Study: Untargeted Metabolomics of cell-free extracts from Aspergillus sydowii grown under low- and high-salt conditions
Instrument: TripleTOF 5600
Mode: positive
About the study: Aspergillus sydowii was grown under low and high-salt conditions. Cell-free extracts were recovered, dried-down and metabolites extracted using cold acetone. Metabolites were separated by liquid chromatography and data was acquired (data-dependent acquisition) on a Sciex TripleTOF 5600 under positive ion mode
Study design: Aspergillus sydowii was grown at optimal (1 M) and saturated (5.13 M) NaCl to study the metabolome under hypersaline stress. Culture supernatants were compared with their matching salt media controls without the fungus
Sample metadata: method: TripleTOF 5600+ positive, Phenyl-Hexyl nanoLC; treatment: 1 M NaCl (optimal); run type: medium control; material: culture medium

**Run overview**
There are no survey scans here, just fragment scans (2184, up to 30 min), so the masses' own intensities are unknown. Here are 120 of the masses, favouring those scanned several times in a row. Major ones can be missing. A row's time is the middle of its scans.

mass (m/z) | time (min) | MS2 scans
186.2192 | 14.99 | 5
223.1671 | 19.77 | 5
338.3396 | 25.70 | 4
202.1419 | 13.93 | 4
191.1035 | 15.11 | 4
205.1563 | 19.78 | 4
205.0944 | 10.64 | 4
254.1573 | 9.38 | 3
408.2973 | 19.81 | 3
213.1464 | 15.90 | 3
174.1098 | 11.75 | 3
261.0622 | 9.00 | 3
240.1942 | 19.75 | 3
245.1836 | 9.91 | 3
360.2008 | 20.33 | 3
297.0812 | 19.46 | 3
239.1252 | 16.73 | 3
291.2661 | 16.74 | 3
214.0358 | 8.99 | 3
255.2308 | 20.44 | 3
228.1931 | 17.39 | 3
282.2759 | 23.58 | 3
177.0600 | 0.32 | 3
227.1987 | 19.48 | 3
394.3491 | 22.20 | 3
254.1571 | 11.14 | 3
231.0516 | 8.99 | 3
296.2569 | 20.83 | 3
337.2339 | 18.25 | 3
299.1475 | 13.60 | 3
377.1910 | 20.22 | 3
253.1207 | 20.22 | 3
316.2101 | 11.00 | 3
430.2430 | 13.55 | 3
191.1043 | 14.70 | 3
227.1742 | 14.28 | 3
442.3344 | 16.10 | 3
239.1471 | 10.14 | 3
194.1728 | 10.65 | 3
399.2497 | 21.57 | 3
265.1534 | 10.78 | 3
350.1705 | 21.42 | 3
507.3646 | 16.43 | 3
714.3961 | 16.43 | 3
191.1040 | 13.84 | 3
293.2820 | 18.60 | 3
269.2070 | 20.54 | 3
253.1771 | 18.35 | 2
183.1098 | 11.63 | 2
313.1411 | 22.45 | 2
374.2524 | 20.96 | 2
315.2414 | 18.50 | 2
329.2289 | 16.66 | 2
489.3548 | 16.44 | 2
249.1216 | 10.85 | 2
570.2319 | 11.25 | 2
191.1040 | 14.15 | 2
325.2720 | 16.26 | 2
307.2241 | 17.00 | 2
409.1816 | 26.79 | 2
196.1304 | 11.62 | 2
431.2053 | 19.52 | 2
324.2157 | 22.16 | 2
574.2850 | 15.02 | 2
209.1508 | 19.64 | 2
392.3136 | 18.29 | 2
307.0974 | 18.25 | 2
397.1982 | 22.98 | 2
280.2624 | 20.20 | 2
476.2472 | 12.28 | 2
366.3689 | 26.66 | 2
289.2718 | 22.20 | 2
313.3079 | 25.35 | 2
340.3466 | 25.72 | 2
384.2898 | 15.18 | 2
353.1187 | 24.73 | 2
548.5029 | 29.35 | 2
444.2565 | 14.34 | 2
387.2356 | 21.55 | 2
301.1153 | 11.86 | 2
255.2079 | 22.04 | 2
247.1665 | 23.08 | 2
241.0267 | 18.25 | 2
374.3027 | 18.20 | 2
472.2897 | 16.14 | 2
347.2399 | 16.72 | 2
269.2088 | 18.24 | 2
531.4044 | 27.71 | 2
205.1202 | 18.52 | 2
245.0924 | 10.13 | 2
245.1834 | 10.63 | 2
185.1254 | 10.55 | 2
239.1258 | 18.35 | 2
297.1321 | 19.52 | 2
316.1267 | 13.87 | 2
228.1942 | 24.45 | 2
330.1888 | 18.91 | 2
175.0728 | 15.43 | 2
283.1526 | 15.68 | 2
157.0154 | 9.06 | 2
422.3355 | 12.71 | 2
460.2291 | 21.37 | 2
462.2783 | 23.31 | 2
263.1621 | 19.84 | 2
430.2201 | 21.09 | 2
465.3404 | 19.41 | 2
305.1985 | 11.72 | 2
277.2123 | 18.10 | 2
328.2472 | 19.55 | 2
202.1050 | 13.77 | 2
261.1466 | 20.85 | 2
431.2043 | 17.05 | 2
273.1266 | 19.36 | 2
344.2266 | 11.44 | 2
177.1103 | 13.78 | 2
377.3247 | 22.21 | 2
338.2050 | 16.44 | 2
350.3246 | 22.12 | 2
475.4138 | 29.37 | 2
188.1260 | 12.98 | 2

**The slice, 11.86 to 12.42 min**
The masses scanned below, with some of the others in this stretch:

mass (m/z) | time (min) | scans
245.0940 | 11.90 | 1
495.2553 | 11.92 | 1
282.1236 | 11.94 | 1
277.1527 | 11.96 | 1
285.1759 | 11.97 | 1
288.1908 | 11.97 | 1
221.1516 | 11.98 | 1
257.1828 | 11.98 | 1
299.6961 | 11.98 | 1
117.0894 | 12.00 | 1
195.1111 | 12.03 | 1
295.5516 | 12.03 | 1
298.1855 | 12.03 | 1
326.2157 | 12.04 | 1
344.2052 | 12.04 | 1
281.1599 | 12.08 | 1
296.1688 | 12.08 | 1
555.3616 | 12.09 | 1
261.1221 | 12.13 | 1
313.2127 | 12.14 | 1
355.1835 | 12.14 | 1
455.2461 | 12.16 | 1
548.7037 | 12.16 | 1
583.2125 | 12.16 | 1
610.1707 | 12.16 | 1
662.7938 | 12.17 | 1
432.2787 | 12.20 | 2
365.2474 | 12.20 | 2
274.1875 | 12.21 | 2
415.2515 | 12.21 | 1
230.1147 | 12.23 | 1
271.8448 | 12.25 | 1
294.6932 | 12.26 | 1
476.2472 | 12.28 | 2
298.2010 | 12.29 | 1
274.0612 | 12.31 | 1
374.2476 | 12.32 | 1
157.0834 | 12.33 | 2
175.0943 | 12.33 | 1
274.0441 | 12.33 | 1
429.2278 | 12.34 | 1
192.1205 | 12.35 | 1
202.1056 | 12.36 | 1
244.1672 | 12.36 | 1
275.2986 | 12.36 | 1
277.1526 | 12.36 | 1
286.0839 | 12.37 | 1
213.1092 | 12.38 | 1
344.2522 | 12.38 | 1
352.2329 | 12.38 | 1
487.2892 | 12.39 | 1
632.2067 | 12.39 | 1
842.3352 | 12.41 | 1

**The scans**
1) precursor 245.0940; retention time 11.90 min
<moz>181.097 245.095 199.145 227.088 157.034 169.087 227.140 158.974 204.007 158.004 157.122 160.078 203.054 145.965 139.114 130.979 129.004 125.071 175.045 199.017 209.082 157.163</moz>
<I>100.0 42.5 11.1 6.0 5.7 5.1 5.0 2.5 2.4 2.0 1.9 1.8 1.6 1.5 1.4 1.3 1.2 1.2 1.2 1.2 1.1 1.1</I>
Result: Ion C10H17N2O3S+, likely [M+H]+ of C10H16N2O3S; structure open. Confidence 0.96.
Structure candidates for C10H16N2O3S [M+H]+, most likely first:
Cyclo(L-Pro-OMet), C[S+]([O-])CCC1NC(=O)C2CCCN2C1=O, p=29%
not listed, p=71%
Peak assignments:
169.087: C9H13O3+ loss of CH4N2S
181.097: C9H13N2O2+ loss of CH4OS
227.088: C10H15N2O2S+ loss of H2O
245.095: C10H17N2O3S+ (precursor)

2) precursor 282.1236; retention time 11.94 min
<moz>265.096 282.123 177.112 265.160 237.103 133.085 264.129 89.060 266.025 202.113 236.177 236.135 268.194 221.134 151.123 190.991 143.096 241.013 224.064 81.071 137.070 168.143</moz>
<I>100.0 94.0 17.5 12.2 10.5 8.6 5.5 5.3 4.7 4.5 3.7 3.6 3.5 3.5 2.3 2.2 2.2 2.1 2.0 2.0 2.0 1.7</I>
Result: Losses from the precursor: CH3NO to 237.103. Formula candidates: C16H16N3O2+, score 0.79. The first would be C16H15N3O2 as [M+H]+. Assuming C16H16N3O2+: assigned product ions: 265.096 C16H13N2O2+, 237.103 C15H13N2O+. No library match.

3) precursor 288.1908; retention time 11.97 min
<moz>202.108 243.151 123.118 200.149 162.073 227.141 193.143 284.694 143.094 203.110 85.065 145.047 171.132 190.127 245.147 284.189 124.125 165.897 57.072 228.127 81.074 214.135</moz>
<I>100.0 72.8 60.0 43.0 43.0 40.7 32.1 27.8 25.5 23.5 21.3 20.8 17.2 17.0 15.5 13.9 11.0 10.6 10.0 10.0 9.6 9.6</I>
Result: Low-mass fragments fit 123.118 C9H15+, 57.072 C4H9+. Formula: undetermined. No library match.

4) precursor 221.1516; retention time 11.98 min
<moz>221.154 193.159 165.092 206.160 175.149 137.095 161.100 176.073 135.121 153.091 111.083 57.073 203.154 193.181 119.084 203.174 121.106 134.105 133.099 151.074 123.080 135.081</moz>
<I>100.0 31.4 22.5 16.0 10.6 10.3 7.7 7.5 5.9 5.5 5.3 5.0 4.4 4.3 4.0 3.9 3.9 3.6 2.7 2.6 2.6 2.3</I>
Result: Ion C14H21O2+, likely [M+H]+ of C14H20O2; structure open. A better scan would help confirm this. Confidence 0.81.
Structure candidates for C14H20O2 [M+H]+, most likely first:
2,6-Di-tert-butyl-1,4-benzoquinone, CC(C)(C)C1=CC(=O)C=C(C(C)(C)C)C1=O, p=24%
3,5-Di-tert-butyl-o-benzoquinone, CC(C)(C)C1=CC(=O)C(=O)C(C(C)(C)C)=C1, p=8%
CC(C)(C)C1=CC(=O)C(C(C)(C)C)=CC1=O, p=5%
not listed, p=63%
Peak assignments:
123.080: C8H11O+ loss of C6H10O
135.081: C9H11O+ loss of C5H10O
137.095: C9H13O+ loss of C5H8O
153.091: C9H13O2+ loss of C5H8
165.092: C10H13O2+ loss of C4H8
175.149: C13H19+ loss of CH2O2
193.159: C13H21O+ loss of CO
221.154: C14H21O2+ (precursor)

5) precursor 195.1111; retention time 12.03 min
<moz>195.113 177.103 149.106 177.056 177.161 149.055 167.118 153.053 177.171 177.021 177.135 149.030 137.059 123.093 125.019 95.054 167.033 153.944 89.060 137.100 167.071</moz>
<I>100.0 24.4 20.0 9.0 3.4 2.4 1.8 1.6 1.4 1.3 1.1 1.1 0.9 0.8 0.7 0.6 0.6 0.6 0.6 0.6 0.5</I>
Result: Composition C10H15N2O2+; not identified further. A better scan would help confirm this. Confidence 0.97.
Structure candidates for C10H14N2O2 [M+H]+, most likely first:
3-ethyl-4-(1H-imidazol-5-ylmethyl)oxolan-2-one, CCC1C(=O)OCC1Cc1cnc[nH]1, p=10%
Laccarin, CC(O)=C1C(O)=NC2C1=NCCC2C, p=6%
3-(4,5,6,7-tetrahydro-1H-benzimidazol-2-yl)propanoic acid, O=C(O)CCc1nc2c([nH]1)CCCC2, p=4%
not listed, p=80%
Peak assignments:
149.106: C9H13N2+ loss of CH2O2
167.118: C9H15N2O+ loss of CO
177.103: C10H13N2O+ loss of H2O
195.113: C10H15N2O2+ (precursor)

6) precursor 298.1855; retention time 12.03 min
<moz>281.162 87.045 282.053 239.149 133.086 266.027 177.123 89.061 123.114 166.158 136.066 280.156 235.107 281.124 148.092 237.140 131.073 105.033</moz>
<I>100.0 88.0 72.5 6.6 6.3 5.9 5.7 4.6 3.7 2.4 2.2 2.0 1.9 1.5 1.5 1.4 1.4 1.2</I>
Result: Ion C12H28NO7+, likely [M+NH4]+ of C12H24O7; structure open. Confidence 0.98.
Structure candidates for C12H24O7 [M+NH4]+, most likely first:
CC(=O)OCCOCCOCCOCCOCCO (in silico), p=14%
O=CCOCCOCCOCCOCCOCCO, p=10%
not listed, p=76%
Peak assignments:
87.045: C4H7O2+
89.061: C4H9O2+
133.086: C6H13O3+
239.149: C10H23O6+ loss of C2H5NO
281.162: C12H25O7+ loss of NH3

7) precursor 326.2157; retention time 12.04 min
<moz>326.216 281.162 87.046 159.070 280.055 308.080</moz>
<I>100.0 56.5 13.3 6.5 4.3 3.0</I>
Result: Losses from the precursor: C2H7N to 281.162. Low-mass fragments fit 87.046 C4H7O2+. Formula candidates: C14H32NO7+, score 0.28. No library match.

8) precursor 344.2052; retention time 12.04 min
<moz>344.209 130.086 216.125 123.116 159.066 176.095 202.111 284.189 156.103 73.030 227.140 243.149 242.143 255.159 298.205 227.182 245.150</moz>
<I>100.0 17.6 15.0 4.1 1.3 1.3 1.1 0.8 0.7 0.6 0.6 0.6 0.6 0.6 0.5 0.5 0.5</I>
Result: Formula: undetermined. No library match.

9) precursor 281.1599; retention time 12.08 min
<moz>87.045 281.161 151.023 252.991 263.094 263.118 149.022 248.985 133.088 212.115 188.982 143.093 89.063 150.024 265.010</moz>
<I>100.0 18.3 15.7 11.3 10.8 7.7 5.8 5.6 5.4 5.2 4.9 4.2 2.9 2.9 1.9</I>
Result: Comes out with scan 6, and the two masses fit one molecule, C12H24O7, as [M+NH4]+ there and [M+H]+ here. That would make the ion C12H25O7+.
Peak assignments:
87.045: C4H7O2+
151.023: C4H7O6+
281.161: C12H25O7+ (precursor)

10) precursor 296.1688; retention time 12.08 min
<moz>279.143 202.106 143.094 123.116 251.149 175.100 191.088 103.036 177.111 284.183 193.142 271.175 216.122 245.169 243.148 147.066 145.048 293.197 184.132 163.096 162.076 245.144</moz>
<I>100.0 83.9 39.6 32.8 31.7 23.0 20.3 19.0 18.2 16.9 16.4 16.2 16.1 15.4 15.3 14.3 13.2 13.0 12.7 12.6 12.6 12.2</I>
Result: Losses from the precursor: NH3 to 279.143, CH3NO to 251.149. Formula candidates: C12H26NO7+, score 0.62. The first would be C12H22O7 as [M+NH4]+. Assuming C12H26NO7+: fragments: 279.143 C12H23O7+, 251.149 C11H23O6+, 216.122 C10H18NO4+, 202.106 C9H16NO4+, 177.111 C8H17O4+, 163.096 C7H15O4+, 162.076 C6H12NO4+, 147.066 C6H11O4+, 123.116 C9H15+. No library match.

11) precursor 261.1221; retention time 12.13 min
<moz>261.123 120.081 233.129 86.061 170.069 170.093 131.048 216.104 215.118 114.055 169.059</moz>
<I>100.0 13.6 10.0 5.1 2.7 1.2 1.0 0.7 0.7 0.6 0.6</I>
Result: Formula C14H16N2O3, ion [M+H]+. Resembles cyclo(Phe-4-Hyp) (O=C1NC(Cc2ccccc2)C(=O)N2CC(O)CC12) but not peak for peak; possibly an isomer. (Carboxylic acids and derivatives).
Peak assignments:
114.055: C5H8NO2+
120.081: C8H10N+
131.048: C9H7O+
215.118: C13H15N2O+ loss of CH2O2
233.129: C13H17N2O2+ loss of CO
261.123: C14H17N2O3+ (precursor)

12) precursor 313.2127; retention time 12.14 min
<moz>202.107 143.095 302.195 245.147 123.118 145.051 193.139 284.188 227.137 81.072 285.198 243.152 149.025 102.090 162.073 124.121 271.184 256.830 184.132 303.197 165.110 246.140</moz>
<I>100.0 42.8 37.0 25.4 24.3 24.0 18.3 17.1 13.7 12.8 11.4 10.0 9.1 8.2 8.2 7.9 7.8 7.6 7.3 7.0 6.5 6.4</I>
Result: Low-mass fragments fit 123.118 C9H15+. Formula: undetermined. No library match.

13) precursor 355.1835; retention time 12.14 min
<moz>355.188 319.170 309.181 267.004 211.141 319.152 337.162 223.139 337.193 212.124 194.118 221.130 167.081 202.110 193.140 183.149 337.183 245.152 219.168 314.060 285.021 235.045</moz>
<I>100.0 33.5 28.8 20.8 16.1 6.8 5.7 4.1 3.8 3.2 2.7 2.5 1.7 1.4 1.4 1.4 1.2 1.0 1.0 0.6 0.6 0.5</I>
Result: Composition C17H27N2O6+; not identified further. A better scan would help confirm this.

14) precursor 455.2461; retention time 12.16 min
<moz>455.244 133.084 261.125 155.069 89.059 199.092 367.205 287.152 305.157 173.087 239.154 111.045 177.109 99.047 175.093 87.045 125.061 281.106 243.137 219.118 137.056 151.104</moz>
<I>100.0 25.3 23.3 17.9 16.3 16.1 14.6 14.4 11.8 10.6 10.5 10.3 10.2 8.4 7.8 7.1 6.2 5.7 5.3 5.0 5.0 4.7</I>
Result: Low-mass fragments fit 89.059 C4H9O2+, 87.045 C4H7O2+. Commonly read as 89.059 (polyethylene glycol unit), though other structures fit. Formula: undetermined. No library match.

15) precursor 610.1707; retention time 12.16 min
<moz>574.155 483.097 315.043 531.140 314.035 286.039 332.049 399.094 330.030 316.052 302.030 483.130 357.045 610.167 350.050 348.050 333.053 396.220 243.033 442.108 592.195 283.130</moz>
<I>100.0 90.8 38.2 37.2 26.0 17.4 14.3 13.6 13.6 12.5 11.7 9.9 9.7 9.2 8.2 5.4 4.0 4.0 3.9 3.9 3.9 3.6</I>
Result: Losses from the precursor: 2 H2O to 574.155. Formula candidates: C27H32NO15+, score 0.56; C20H37NO18P+, score 0.36. Assuming C27H32NO15+: assigned product ions: 574.155 C27H28NO13+, 531.140 C22H27O15+, 483.130 C25H23O10+, 483.097 C24H19O11+, 399.094 C17H19O11+, 357.045 C14H13O11+, 350.050 C15H12NO9+, 330.030 C8H12NO13+, 316.052 C8H14NO12+, 314.035 C8H12NO12+, 302.030 C14H8NO7+, 286.039 C7H12NO11+. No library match.

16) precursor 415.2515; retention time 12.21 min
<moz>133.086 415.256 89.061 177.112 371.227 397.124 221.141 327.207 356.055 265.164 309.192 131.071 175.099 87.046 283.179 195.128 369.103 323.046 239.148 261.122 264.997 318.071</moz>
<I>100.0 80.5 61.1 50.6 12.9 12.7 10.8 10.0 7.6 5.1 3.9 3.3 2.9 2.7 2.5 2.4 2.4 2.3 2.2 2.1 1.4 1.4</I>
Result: Nonaethylene glycol, C18H38O10, [M+H]+, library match (level 2). SMILES OCCOCCOCCOCCOCCOCCOCCOCCOCCO. (Organic oxygen compounds / Organooxygen compounds).
Peak assignments:
87.046: C4H7O2+
89.061: C4H9O2+
131.071: C6H11O3+
133.086: C6H13O3+
175.099: C8H15O4+
177.112: C8H17O4+
221.141: C10H21O5+
239.148: C10H23O6+
265.164: C12H25O6+
283.179: C12H27O7+
309.192: C14H29O7+
371.227: C16H35O9+ loss of C2H4O
415.256: C18H39O10+ (precursor)

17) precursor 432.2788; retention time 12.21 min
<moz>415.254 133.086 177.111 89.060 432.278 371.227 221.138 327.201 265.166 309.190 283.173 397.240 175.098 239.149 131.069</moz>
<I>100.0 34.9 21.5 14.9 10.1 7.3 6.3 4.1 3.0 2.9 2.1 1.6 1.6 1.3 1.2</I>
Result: Appears at about the same time as scan 16, and the two masses fit one molecule, C18H38O10, as [M+H]+ there and [M+NH4]+ here. Likely Nonaethylene glycol, OCCOCCOCCOCCOCCOCCOCCOCCOCCO (C18H38O10, [M+NH4]+). Confidence 0.86. Class: Organooxygen compounds.
Structure candidates for C18H38O10 [M+NH4]+, most likely first:
Nonaethylene glycol, OCCOCCOCCOCCOCCOCCOCCOCCOCCO, p=86%
not listed, p=14%
Peak assignments:
89.060: C4H9O2+
133.086: C6H13O3+
177.111: C8H17O4+
221.138: C10H21O5+
327.201: C14H31O8+
371.227: C16H35O9+ loss of C2H7NO
415.254: C18H39O10+ loss of NH3
432.278: C18H42NO10+ (precursor)

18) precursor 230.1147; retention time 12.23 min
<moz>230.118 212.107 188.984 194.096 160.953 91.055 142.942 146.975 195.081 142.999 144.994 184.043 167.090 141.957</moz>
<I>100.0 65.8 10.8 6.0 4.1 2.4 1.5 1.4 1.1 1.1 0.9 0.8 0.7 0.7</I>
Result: Tentative composition C14H16NO2+. This spectrum alone may not be enough to confirm it. Confidence 0.58.
Peak assignments:
194.096: C14H12N+ loss of 2 H2O
212.107: C14H14NO+ loss of H2O
230.118: C14H16NO2+ (precursor)

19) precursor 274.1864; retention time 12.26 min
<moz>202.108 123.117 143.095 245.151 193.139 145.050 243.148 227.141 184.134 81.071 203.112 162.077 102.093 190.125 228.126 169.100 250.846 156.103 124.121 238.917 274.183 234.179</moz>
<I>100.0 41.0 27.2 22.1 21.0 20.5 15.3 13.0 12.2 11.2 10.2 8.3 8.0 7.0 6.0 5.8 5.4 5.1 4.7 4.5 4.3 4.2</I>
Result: Losses from the precursor: CH5N to 243.148. Low-mass fragments fit 81.071 C6H9+. Formula: undetermined. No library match.

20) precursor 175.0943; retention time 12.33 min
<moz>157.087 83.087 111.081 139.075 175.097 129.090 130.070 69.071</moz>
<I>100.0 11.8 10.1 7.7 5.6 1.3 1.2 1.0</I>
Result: Composition C8H15O4+; not identified further. Confidence 1.00. Class: Fatty Acyls.
Peak assignments:
83.087: C6H11+ loss of C2H4O4
111.081: C7H11O+ loss of CH2O2 + H2O
139.075: C8H11O2+ loss of 2 H2O
157.087: C8H13O3+ loss of H2O
175.097: C8H15O4+ (precursor)

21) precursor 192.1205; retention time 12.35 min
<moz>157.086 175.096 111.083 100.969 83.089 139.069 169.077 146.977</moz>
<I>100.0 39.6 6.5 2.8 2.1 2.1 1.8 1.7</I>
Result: Tentatively Suberic acid, O=C(O)CCCCCCC(=O)O (C8H14O4, [M+NH4]+). Confidence 0.53.
Structure candidates for C8H14O4 [M+NH4]+, most likely first:
Suberic acid, O=C(O)CCCCCCC(=O)O, p=53%
2-Propylglutaric acid, CCCC(CCC(=O)O)C(=O)O, p=5%
not listed, p=42%
Peak assignments:
157.086: C8H13O3+ loss of H2O + NH3
175.096: C8H15O4+ loss of NH3

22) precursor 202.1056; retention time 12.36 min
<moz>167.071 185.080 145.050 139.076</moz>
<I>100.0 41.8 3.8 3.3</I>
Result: Ion C9H16NO4+, likely [M+NH4]+ of C9H12O4; structure open. Confidence 0.91.
Peak assignments:
167.071: C9H11O3+ loss of H2O + NH3
185.080: C9H13O4+ loss of NH3

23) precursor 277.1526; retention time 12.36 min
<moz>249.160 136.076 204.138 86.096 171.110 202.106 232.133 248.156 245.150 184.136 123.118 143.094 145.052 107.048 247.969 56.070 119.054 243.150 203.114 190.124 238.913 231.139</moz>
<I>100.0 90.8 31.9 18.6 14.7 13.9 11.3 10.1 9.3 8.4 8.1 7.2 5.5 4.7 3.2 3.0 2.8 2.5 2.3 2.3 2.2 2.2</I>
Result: Formula C15H20N2O3, ion [M+H]+. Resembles Cyclo(Tyr-Leu) (c1(CC2NC(=O)C(CC(C)C)NC2=O)ccc(O)cc1) but not peak for peak; possibly an isomer. Compound class: Organic acids and derivatives / Carboxylic acids and derivatives.
Peak assignments:
86.096: C5H12N+
107.048: C7H7O+
136.076: C8H10NO+
232.133: C14H18NO2+ loss of CH3NO
249.160: C14H21N2O2+ loss of CO

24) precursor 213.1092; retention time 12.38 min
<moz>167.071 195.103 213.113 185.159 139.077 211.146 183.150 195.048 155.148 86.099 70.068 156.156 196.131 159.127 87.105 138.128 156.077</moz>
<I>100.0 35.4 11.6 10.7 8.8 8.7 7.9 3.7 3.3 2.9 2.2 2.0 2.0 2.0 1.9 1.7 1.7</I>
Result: Tentative composition C11H17O4+. A better scan would help confirm this. Confidence 0.84.
Structure candidates for C11H16O4 [M+H]+, most likely first:
CCOC(=O)C1=C(C)OC(CC(C)=O)C1, p=5%
4-(3-hydroxypropyl)-2,5-dimethoxyphenol, COc1cc(CCCO)c(OC)cc1O, p=4%
4-(3-hydroxypropyl)-2,3-dimethoxyphenol, COc1c(O)ccc(CCCO)c1OC, p=3%
2-(ethoxymethoxy)-1,3-dimethoxybenzene, CCOCOc1c(OC)cccc1OC, p=3%
not listed, p=85%
Peak assignments:
139.077: C8H11O2+ loss of C3H6O2
167.071: C9H11O3+ loss of C2H6O
195.103: C11H15O3+ loss of H2O
213.113: C11H17O4+ (precursor)

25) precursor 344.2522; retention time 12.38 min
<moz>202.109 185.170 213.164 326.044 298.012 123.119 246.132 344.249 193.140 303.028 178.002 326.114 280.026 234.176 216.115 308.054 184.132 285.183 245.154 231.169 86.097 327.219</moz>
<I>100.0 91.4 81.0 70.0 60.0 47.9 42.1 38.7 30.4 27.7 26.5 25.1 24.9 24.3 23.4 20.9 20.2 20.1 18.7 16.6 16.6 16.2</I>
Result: Composition C17H34N3O4+; not identified further. A better scan would help confirm this.

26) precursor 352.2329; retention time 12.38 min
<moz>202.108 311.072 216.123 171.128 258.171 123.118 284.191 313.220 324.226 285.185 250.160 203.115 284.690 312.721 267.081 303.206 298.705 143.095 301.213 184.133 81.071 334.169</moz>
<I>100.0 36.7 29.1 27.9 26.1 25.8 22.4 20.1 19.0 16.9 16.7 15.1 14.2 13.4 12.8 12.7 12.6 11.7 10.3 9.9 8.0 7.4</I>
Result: Low-mass fragments fit 123.118 C9H15+, 81.071 C6H9+. Formula: undetermined. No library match.

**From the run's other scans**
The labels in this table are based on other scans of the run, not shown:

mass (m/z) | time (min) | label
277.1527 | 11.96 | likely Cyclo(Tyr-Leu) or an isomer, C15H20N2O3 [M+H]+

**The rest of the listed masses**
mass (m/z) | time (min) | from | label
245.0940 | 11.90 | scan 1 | probably C10H16N2O3S [M+H]+
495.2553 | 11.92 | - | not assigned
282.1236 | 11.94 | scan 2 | not assigned
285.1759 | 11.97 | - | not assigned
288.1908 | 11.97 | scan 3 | not assigned
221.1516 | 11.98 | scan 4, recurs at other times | probably C14H20O2 [M+H]+ (perhaps background, or a peak's tail)
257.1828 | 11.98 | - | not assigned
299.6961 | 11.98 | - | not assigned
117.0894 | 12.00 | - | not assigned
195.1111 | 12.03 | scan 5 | probably C10H15N2O2+
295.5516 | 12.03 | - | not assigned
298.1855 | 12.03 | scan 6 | probably C12H24O7 [M+NH4]+
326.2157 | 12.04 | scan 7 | not assigned
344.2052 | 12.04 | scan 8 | not assigned
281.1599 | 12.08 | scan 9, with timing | probably [M+H]+ of the molecule that gives 298.1855 (C12H24O7)
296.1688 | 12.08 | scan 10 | not assigned
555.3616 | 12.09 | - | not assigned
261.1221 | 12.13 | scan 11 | tentatively cyclo(Phe-4-Hyp) or an isomer, C14H16N2O3 [M+H]+
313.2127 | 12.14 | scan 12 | not assigned
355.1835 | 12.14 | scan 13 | probably C17H27N2O6+
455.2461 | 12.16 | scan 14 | not assigned
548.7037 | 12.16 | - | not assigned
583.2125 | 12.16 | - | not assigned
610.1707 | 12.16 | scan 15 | not assigned
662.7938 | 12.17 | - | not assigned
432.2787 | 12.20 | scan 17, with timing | probably [M+NH4]+ of the molecule that gives 415.2515 (putatively Nonaethylene glycol), usually a lab contaminant
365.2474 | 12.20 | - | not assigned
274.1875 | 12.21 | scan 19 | not assigned
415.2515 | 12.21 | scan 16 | putatively Nonaethylene glycol, C18H38O10 [M+H]+, usually a lab contaminant
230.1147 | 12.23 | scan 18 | tentatively C14H16NO2+
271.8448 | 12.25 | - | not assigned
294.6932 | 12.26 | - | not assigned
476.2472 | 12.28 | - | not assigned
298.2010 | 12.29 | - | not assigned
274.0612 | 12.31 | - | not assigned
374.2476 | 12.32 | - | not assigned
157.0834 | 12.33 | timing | probably [M+H-H2O]+ of the molecule that gives 192.1205 (tentatively Suberic acid)
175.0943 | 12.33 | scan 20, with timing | probably [M+H]+ of the molecule that gives 192.1205 (tentatively Suberic acid)
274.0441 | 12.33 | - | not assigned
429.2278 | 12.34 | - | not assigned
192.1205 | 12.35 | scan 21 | tentatively Suberic acid, C8H14O4 [M+NH4]+
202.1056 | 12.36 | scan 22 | probably C9H12O4 [M+NH4]+
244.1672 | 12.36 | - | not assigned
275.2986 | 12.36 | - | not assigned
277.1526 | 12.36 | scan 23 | tentatively Cyclo(Tyr-Leu) or an isomer, C15H20N2O3 [M+H]+
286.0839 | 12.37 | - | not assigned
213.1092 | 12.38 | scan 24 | tentatively C11H17O4+
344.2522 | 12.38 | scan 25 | probably C17H34N3O4+
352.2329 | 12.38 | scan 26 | not assigned
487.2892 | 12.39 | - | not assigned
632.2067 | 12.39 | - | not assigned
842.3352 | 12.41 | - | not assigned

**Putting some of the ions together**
- At 12.03 min, 2 masses probably come from one molecule, C12H24O7: 298.1855 [M+NH4]+ and 281.1599 [M+H]+.
- At 12.21 min, 2 masses probably come from one molecule, putatively Nonaethylene glycol (C18H38O10), usually a lab contaminant: 415.2515 [M+H]+ and 432.2787 [M+NH4]+.
- At 12.35 min, 3 masses probably come from one molecule, tentatively Suberic acid (C8H14O4): 192.1205 [M+NH4]+, 175.0943 [M+H]+ and 157.0834 [M+H-H2O]+.